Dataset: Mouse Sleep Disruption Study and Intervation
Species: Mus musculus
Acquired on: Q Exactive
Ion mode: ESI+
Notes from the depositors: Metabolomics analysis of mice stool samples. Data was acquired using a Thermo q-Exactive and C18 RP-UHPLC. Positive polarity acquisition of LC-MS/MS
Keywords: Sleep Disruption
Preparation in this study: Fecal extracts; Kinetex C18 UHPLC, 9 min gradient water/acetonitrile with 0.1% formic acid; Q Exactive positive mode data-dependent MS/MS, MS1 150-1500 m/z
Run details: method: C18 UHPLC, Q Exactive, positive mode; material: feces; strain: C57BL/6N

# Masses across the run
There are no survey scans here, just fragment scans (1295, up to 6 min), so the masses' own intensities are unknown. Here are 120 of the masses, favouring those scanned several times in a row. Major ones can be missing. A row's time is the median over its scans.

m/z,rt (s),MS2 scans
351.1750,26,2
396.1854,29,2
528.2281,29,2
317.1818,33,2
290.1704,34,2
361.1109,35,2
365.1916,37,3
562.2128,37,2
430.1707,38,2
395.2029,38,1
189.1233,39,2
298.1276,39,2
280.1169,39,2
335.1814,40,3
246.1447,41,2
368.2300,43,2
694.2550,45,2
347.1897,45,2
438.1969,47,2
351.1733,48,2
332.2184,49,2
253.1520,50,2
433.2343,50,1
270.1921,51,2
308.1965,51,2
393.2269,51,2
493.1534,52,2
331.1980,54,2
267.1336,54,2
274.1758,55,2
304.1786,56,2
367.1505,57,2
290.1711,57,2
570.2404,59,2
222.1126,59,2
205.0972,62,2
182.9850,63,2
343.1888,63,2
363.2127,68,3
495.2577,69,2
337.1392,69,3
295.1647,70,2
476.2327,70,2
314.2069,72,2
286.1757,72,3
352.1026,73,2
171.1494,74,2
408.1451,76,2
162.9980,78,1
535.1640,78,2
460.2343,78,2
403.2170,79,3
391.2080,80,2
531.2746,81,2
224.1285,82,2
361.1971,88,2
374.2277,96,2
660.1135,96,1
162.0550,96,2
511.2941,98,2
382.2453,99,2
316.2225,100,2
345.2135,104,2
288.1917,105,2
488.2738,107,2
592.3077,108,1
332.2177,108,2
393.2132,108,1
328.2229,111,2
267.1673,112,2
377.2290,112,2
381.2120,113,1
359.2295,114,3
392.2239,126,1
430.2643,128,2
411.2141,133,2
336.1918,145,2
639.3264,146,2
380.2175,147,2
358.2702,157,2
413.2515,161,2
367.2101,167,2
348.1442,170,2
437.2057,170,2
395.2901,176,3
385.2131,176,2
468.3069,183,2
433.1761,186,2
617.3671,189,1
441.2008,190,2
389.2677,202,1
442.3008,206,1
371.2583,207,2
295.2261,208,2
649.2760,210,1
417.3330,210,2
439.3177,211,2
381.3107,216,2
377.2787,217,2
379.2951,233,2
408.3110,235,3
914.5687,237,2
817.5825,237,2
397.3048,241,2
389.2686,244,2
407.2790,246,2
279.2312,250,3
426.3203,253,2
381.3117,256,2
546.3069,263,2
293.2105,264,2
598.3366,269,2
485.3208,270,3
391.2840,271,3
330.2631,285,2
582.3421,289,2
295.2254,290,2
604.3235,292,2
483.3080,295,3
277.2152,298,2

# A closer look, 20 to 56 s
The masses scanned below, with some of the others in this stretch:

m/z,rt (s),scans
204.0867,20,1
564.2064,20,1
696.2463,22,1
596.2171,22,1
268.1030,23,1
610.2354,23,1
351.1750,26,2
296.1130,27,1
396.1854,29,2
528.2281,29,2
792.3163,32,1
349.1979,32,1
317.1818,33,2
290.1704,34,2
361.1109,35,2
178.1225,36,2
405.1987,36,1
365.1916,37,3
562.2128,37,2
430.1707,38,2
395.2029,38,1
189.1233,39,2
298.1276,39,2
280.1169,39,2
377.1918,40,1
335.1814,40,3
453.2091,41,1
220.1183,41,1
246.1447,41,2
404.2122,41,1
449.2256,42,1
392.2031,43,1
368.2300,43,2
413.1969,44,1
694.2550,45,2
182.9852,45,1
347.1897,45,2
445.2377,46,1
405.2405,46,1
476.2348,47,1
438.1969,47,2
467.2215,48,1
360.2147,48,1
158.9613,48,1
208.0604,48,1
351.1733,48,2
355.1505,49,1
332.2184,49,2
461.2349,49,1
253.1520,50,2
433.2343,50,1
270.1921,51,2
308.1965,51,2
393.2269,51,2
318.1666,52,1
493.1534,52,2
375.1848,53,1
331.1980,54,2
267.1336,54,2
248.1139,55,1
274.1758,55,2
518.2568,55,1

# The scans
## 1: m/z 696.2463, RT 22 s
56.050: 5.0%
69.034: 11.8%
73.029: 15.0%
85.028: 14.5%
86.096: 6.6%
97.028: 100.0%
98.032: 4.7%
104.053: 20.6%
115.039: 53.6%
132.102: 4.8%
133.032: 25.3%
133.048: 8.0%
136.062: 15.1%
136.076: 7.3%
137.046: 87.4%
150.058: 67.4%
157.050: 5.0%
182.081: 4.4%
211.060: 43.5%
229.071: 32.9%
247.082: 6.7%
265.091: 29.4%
Small ions: 115.039 C5H7O3+, 86.096 C5H12N+, 85.028 C4H5O2+, 73.029 C3H5O2+, 69.034 C4H5O+. No confident formula. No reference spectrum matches.

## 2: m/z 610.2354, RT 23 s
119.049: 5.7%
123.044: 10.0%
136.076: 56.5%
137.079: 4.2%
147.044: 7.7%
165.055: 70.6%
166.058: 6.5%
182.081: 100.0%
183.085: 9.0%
Ion formula probably C26H36N5O12+. Another ion of the same compound would help confirm this. (p = 0.63)

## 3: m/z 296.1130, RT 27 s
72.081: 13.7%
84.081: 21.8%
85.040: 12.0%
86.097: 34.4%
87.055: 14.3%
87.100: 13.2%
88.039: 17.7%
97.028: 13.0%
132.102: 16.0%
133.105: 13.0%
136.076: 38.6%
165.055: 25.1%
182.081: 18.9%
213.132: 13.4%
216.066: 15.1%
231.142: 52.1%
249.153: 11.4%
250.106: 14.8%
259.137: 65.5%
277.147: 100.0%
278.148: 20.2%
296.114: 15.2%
Small ions: 88.039 C3H6NO2+, 87.055 C3H7N2O+, 86.097 C5H12N+, 84.081 C5H10N+, 72.081 C4H10N+. Possible markers: 86.097 (leucine or isoleucine immonium), 84.081 (lysine or pipecolate immonium). No confident formula. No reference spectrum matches.

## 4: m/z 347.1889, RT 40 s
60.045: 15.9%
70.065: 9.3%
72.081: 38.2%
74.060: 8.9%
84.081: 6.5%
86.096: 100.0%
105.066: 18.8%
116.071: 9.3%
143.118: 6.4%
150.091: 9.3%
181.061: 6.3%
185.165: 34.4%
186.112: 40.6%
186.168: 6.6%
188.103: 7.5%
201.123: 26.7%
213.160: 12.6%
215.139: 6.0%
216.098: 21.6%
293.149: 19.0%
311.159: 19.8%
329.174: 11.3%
Small ions: 116.071 C5H10NO2+, 105.066 C3H9N2O2+, 86.096 C5H12N+, 72.081 C4H10N+, 60.045 C2H6NO+. Possible markers: 86.096 (leucine or isoleucine immonium). No confident formula. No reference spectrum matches.

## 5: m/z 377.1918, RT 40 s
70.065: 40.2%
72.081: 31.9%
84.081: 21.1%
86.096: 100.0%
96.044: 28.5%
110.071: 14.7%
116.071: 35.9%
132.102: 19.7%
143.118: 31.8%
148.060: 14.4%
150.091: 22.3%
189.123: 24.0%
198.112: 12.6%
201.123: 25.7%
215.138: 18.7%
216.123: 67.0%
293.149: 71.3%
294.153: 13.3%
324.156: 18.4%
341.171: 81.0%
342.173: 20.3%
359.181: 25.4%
Mass differences fit H2O to 359.181, 2 H2O to 341.171, C6H10O5 to 215.138. Ion formula probably C16H29N2O8+. (p = 0.50)

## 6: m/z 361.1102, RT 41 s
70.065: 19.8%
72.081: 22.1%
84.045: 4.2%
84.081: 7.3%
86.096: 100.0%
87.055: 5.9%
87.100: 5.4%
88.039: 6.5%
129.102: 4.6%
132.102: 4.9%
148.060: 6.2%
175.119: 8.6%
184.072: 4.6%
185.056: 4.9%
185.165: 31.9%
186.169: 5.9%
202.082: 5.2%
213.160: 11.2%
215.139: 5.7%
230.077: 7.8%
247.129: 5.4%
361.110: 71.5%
Small ions: 88.039 C3H6NO2+, 86.096 C5H12N+, 84.081 C5H10N+, 72.081 C4H10N+, 70.065 C4H8N+. Possible markers: 70.065 (proline immonium). No confident formula. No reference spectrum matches.

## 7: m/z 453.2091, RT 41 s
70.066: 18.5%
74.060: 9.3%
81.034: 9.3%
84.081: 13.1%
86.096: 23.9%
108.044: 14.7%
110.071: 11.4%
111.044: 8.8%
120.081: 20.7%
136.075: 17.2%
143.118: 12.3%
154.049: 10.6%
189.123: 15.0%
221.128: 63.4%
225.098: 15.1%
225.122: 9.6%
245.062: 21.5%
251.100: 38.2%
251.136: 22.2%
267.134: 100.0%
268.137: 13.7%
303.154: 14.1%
Small ions: 86.096 C5H12N+, 84.081 C5H10N+, 74.060 C3H8NO+, 70.066 C4H8N+. Possible markers: 86.096 (leucine or isoleucine immonium), 70.066 (proline immonium). No confident formula. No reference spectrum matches.

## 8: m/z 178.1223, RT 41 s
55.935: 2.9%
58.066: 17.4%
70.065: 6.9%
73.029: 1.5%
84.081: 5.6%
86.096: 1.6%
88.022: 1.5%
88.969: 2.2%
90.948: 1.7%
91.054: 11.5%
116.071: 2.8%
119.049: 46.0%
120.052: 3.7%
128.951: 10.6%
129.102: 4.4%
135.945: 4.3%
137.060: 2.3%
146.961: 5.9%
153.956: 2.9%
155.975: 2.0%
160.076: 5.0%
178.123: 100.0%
Mass differences fit C3H9N to 119.049. [M]+ of C11H16NO, probably trimethyl(phenacyl)azanium, C[N+](C)(C)CC(=O)c1ccccc1. (p = 0.74).
Chance of each structure for C11H16NO [M]+: 0.74 trimethyl(phenacyl)azanium, C[N+](C)(C)CC(=O)c1ccccc1; 0.26 other

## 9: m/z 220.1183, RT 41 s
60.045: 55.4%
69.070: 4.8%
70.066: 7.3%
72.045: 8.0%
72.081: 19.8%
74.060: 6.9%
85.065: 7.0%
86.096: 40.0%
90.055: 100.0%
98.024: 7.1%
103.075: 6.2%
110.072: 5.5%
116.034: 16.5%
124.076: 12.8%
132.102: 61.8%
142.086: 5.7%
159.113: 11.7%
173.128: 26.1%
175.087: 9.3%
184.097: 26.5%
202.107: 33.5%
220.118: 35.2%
Mass differences fit H2O to 202.107, 2 H2O to 184.097. Fragment formulas: 202.107 C9H16NO4+, 184.097 C9H14NO3+, 132.102 C6H14NO2+, 90.055 C3H8NO2+, 86.096 C5H12N+, 60.045 C2H6NO+. [M+H]+ of C9H17NO5, probably pantothenic acid, CC(C)(CO)C(O)C(=O)NCCC(=O)O. (p = 0.82).
Chance of each structure for C9H17NO5 [M+H]+: 0.82 pantothenic acid, CC(C)(CO)C(O)C(=O)NCCC(=O)O; 0.18 other

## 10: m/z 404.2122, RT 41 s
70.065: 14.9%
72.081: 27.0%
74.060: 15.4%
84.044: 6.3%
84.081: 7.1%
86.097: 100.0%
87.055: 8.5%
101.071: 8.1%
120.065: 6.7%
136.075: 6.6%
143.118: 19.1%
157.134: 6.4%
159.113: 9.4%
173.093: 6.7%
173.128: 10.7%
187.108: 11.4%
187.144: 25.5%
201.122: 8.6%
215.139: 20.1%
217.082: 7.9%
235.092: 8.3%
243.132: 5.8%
Small ions: 87.055 C3H7N2O+, 86.097 C5H12N+, 74.060 C3H8NO+, 72.081 C4H10N+, 70.065 C4H8N+. Possible markers: 86.097 (leucine or isoleucine immonium). No confident formula. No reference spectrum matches.

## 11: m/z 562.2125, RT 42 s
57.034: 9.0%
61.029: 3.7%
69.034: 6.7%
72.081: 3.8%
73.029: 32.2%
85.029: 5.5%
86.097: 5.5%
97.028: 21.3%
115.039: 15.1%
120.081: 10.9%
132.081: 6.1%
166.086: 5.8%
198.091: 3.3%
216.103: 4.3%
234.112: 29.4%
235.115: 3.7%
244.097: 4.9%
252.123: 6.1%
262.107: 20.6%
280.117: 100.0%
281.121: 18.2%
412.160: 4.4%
Ion formula probably C24H36NO14+. (p = 0.74)

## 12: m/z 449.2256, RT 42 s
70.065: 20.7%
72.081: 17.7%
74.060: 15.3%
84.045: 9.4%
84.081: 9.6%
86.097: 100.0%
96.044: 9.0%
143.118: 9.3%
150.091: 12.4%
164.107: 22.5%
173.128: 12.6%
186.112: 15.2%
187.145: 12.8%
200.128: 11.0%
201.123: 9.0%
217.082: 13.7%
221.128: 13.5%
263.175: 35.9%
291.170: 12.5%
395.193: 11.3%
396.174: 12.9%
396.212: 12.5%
Mass differences fit 3 H2O to 395.193. Peaks explained: 263.175 C15H23N2O2+, 86.097 C5H12N+. Ion formula probably C18H33N4O9+. (p = 0.59)

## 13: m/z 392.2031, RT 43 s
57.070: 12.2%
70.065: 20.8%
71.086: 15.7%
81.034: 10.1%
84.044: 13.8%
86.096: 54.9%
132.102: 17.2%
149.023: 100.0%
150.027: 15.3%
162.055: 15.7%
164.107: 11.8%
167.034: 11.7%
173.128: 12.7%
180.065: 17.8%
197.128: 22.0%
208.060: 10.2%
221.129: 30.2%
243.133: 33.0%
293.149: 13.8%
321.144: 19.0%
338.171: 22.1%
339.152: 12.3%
Mass differences fit 3 H2O to 338.171. Ion formula probably C16H30N3O8+. Another ion of the same compound would help confirm this. (p = 0.83)

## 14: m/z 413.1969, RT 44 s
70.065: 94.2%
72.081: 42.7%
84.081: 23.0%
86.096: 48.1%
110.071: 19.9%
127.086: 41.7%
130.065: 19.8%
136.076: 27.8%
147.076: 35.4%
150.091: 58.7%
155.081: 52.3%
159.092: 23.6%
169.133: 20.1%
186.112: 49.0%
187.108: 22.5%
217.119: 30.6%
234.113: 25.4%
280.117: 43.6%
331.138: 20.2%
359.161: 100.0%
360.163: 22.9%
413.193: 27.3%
Small ions: 147.076 C5H11N2O3+, 136.076 C8H10NO+, 86.096 C5H12N+, 72.081 C4H10N+, 70.065 C4H8N+. Possible markers: 136.076 (tyrosine immonium), 86.096 (leucine or isoleucine immonium), 70.065 (proline immonium). No confident formula. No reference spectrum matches.

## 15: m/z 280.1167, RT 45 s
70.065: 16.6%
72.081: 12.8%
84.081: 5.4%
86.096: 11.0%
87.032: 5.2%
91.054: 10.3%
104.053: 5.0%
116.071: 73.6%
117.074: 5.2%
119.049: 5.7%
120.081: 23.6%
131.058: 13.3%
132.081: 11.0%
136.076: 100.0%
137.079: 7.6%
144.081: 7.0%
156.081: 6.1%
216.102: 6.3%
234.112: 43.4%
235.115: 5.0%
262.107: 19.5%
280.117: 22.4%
Mass differences fit H2O to 262.107, CH2O2 to 234.112. The ion is C14H18NO5+. (p = 0.92) Likely class: Carboxylic acids and derivatives. A better scan would help confirm this.

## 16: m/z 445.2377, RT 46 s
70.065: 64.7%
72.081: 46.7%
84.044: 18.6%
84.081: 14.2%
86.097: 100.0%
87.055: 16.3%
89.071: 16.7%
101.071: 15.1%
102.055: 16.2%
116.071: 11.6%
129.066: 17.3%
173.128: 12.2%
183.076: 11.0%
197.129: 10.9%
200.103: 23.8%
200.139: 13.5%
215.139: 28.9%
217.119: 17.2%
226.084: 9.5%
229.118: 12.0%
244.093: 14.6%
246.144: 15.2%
Ion formula probably C18H33N6O7+. A better scan would help confirm this. (p = 0.59)

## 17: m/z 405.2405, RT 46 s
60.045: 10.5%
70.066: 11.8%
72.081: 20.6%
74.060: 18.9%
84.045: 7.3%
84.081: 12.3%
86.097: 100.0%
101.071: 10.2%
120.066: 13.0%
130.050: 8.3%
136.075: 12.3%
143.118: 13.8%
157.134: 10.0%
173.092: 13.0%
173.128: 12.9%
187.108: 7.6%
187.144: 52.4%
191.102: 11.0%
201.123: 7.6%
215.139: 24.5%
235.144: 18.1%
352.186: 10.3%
Small ions: 86.097 C5H12N+, 84.081 C5H10N+, 74.060 C3H8NO+, 72.081 C4H10N+, 70.066 C4H8N+. Possible markers: 86.097 (leucine or isoleucine immonium). No confident formula. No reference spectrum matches.

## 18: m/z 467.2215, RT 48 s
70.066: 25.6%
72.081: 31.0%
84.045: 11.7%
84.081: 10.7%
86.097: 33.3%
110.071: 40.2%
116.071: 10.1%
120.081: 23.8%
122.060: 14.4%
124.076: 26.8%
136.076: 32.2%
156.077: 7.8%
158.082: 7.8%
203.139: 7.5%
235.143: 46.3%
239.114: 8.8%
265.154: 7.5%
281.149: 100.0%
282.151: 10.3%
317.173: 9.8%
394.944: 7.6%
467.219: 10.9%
Small ions: 86.097 C5H12N+, 84.081 C5H10N+, 84.045 C4H6NO+, 72.081 C4H10N+, 70.066 C4H8N+. Possible markers: 86.097 (leucine or isoleucine immonium), 70.066 (proline immonium). No confident formula. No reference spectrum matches.

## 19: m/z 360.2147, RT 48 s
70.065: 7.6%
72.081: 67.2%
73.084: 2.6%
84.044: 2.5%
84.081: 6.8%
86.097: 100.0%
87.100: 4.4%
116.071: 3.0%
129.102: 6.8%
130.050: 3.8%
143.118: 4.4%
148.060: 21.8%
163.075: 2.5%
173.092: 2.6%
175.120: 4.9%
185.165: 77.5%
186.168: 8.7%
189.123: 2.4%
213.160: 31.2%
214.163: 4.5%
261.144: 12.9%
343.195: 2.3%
Fragments: 185.165 C10H21N2O+, 86.097 C5H12N+, 72.081 C4H10N+. [M+H]+ of C16H29N3O6; a weak lead is Leu-Val-Glu, CC(C)CC(N)C(=O)NC(C(=O)NC(CCC(=O)O)C(=O)O)C(C)C or something close to it. (p = 0.51). Likely class: Polypeptides.
Chance of each structure for C16H29N3O6 [M+H]+: 0.08 Leu-Val-Glu, CC(C)CC(N)C(=O)NC(C(=O)NC(CCC(=O)O)C(=O)O)C(C)C; 0.06 Val-Leu-Glu, CC(C)CC(NC(=O)C(N)C(C)C)C(=O)NC(CCC(=O)O)C(=O)O; 0.86 other

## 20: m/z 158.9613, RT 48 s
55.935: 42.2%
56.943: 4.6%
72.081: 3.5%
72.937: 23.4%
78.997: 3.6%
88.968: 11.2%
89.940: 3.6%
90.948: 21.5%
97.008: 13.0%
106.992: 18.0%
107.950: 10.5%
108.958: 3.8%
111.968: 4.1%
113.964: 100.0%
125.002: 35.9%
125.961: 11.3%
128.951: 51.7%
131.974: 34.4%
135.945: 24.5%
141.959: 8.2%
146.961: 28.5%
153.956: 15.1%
Likely salt cluster ion. (p = 0.80)

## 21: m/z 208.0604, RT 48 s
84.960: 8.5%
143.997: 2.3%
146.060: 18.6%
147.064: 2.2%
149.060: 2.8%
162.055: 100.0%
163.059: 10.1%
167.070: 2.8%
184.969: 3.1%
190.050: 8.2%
Mass differences fit CH2O2 to 162.055. Ion C10H10NO4+, likely [M+H]+ of C10H9NO4; structure open. (p = 0.89)

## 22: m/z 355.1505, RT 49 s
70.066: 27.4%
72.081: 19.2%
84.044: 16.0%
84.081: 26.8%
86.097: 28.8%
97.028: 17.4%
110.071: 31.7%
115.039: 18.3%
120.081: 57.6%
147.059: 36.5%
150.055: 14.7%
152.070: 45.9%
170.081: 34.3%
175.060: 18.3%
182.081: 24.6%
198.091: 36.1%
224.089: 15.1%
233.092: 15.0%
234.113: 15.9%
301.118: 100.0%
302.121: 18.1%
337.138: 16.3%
Mass differences fit 3 H2O to 301.118, C8H13NO5 to 152.070. Ion formula probably C16H23N2O7+. A better scan would help confirm this. (p = 0.74)

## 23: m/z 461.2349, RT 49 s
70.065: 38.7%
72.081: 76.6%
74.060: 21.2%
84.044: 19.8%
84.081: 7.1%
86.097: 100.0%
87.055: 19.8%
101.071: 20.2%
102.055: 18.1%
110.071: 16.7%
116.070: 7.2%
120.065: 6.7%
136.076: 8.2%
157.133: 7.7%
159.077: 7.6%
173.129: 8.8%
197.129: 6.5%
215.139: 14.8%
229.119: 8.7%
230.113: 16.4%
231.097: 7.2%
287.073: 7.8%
Small ions: 101.071 C4H9N2O+, 86.097 C5H12N+, 74.060 C3H8NO+, 72.081 C4H10N+, 70.065 C4H8N+. Possible markers: 86.097 (leucine or isoleucine immonium), 70.065 (proline immonium). No confident formula. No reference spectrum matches.

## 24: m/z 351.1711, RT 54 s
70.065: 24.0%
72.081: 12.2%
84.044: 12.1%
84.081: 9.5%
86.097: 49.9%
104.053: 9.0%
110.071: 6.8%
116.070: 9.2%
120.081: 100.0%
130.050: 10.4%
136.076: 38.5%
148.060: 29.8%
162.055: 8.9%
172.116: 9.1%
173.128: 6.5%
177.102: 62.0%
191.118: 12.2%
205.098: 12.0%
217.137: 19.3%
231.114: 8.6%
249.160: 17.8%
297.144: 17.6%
Small ions: 130.050 C5H8NO3+, 86.097 C5H12N+, 84.044 C4H6NO+, 72.081 C4H10N+, 70.065 C4H8N+. Possible markers: 86.097 (leucine or isoleucine immonium), 70.065 (proline immonium). Formula candidates: C21H23N2O3+ 0.28. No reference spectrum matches.

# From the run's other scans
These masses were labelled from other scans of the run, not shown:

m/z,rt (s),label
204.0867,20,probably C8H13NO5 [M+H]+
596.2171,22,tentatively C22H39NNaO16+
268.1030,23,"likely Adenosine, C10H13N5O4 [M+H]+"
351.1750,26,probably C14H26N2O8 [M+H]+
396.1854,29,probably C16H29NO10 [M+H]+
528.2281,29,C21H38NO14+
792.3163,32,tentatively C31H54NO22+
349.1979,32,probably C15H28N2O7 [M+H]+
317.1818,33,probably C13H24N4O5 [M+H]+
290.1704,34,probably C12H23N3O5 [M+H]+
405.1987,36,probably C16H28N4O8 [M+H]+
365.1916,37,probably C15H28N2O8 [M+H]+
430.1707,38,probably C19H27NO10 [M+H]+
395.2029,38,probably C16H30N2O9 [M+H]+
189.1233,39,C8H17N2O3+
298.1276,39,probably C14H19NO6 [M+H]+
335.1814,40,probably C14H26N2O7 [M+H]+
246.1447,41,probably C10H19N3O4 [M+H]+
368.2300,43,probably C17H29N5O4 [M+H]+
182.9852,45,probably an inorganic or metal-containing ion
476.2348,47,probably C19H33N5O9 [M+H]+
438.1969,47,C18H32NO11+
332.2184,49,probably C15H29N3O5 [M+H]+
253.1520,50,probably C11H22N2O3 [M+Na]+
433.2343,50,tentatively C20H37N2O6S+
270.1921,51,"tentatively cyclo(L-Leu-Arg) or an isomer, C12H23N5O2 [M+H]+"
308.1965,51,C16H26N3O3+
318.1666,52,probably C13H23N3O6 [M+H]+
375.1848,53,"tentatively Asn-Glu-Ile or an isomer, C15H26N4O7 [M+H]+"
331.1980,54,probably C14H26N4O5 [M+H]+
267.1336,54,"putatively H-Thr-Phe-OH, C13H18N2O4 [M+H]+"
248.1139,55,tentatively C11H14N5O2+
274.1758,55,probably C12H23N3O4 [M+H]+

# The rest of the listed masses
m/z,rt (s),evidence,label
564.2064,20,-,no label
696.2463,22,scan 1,no label
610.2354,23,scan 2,tentatively C26H36N5O12+
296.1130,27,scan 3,no label
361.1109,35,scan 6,no label
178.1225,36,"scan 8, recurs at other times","likely trimethyl(phenacyl)azanium, C11H16NO [M]+ (perhaps background, or a peak's tail)"
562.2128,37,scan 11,tentatively C24H36NO14+
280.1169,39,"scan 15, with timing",probably [M+H-H2O]+ of the molecule that gives 298.1276 (C14H19NO6)
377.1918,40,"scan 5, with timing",probably [M+H-H2O]+ of the molecule that gives 395.2029 (C16H30N2O9)
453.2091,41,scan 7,no label
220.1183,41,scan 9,"likely pantothenic acid, C9H17NO5 [M+H]+"
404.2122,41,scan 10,no label
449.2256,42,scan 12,tentatively C18H33N4O9+
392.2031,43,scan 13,tentatively C16H30N3O8+
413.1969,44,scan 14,no label
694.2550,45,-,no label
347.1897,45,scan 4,no label
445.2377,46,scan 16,tentatively C18H33N6O7+
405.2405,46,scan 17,no label
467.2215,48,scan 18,no label
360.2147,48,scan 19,"tentatively Leu-Val-Glu or an isomer, C16H29N3O6 [M+H]+"
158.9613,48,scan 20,probably a salt cluster ion
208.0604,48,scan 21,probably C10H9NO4 [M+H]+
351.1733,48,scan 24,no label
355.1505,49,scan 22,tentatively C16H23N2O7+
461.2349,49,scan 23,no label
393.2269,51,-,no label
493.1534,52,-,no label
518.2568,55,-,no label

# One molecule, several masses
- At 38 s, 2 masses probably come from one molecule, C16H30N2O9: 395.2029 [M+H]+ and 377.1918 [M+H-H2O]+.
- At 39 s, 2 masses probably come from one molecule, C14H19NO6: 298.1276 [M+H]+ and 280.1169 [M+H-H2O]+.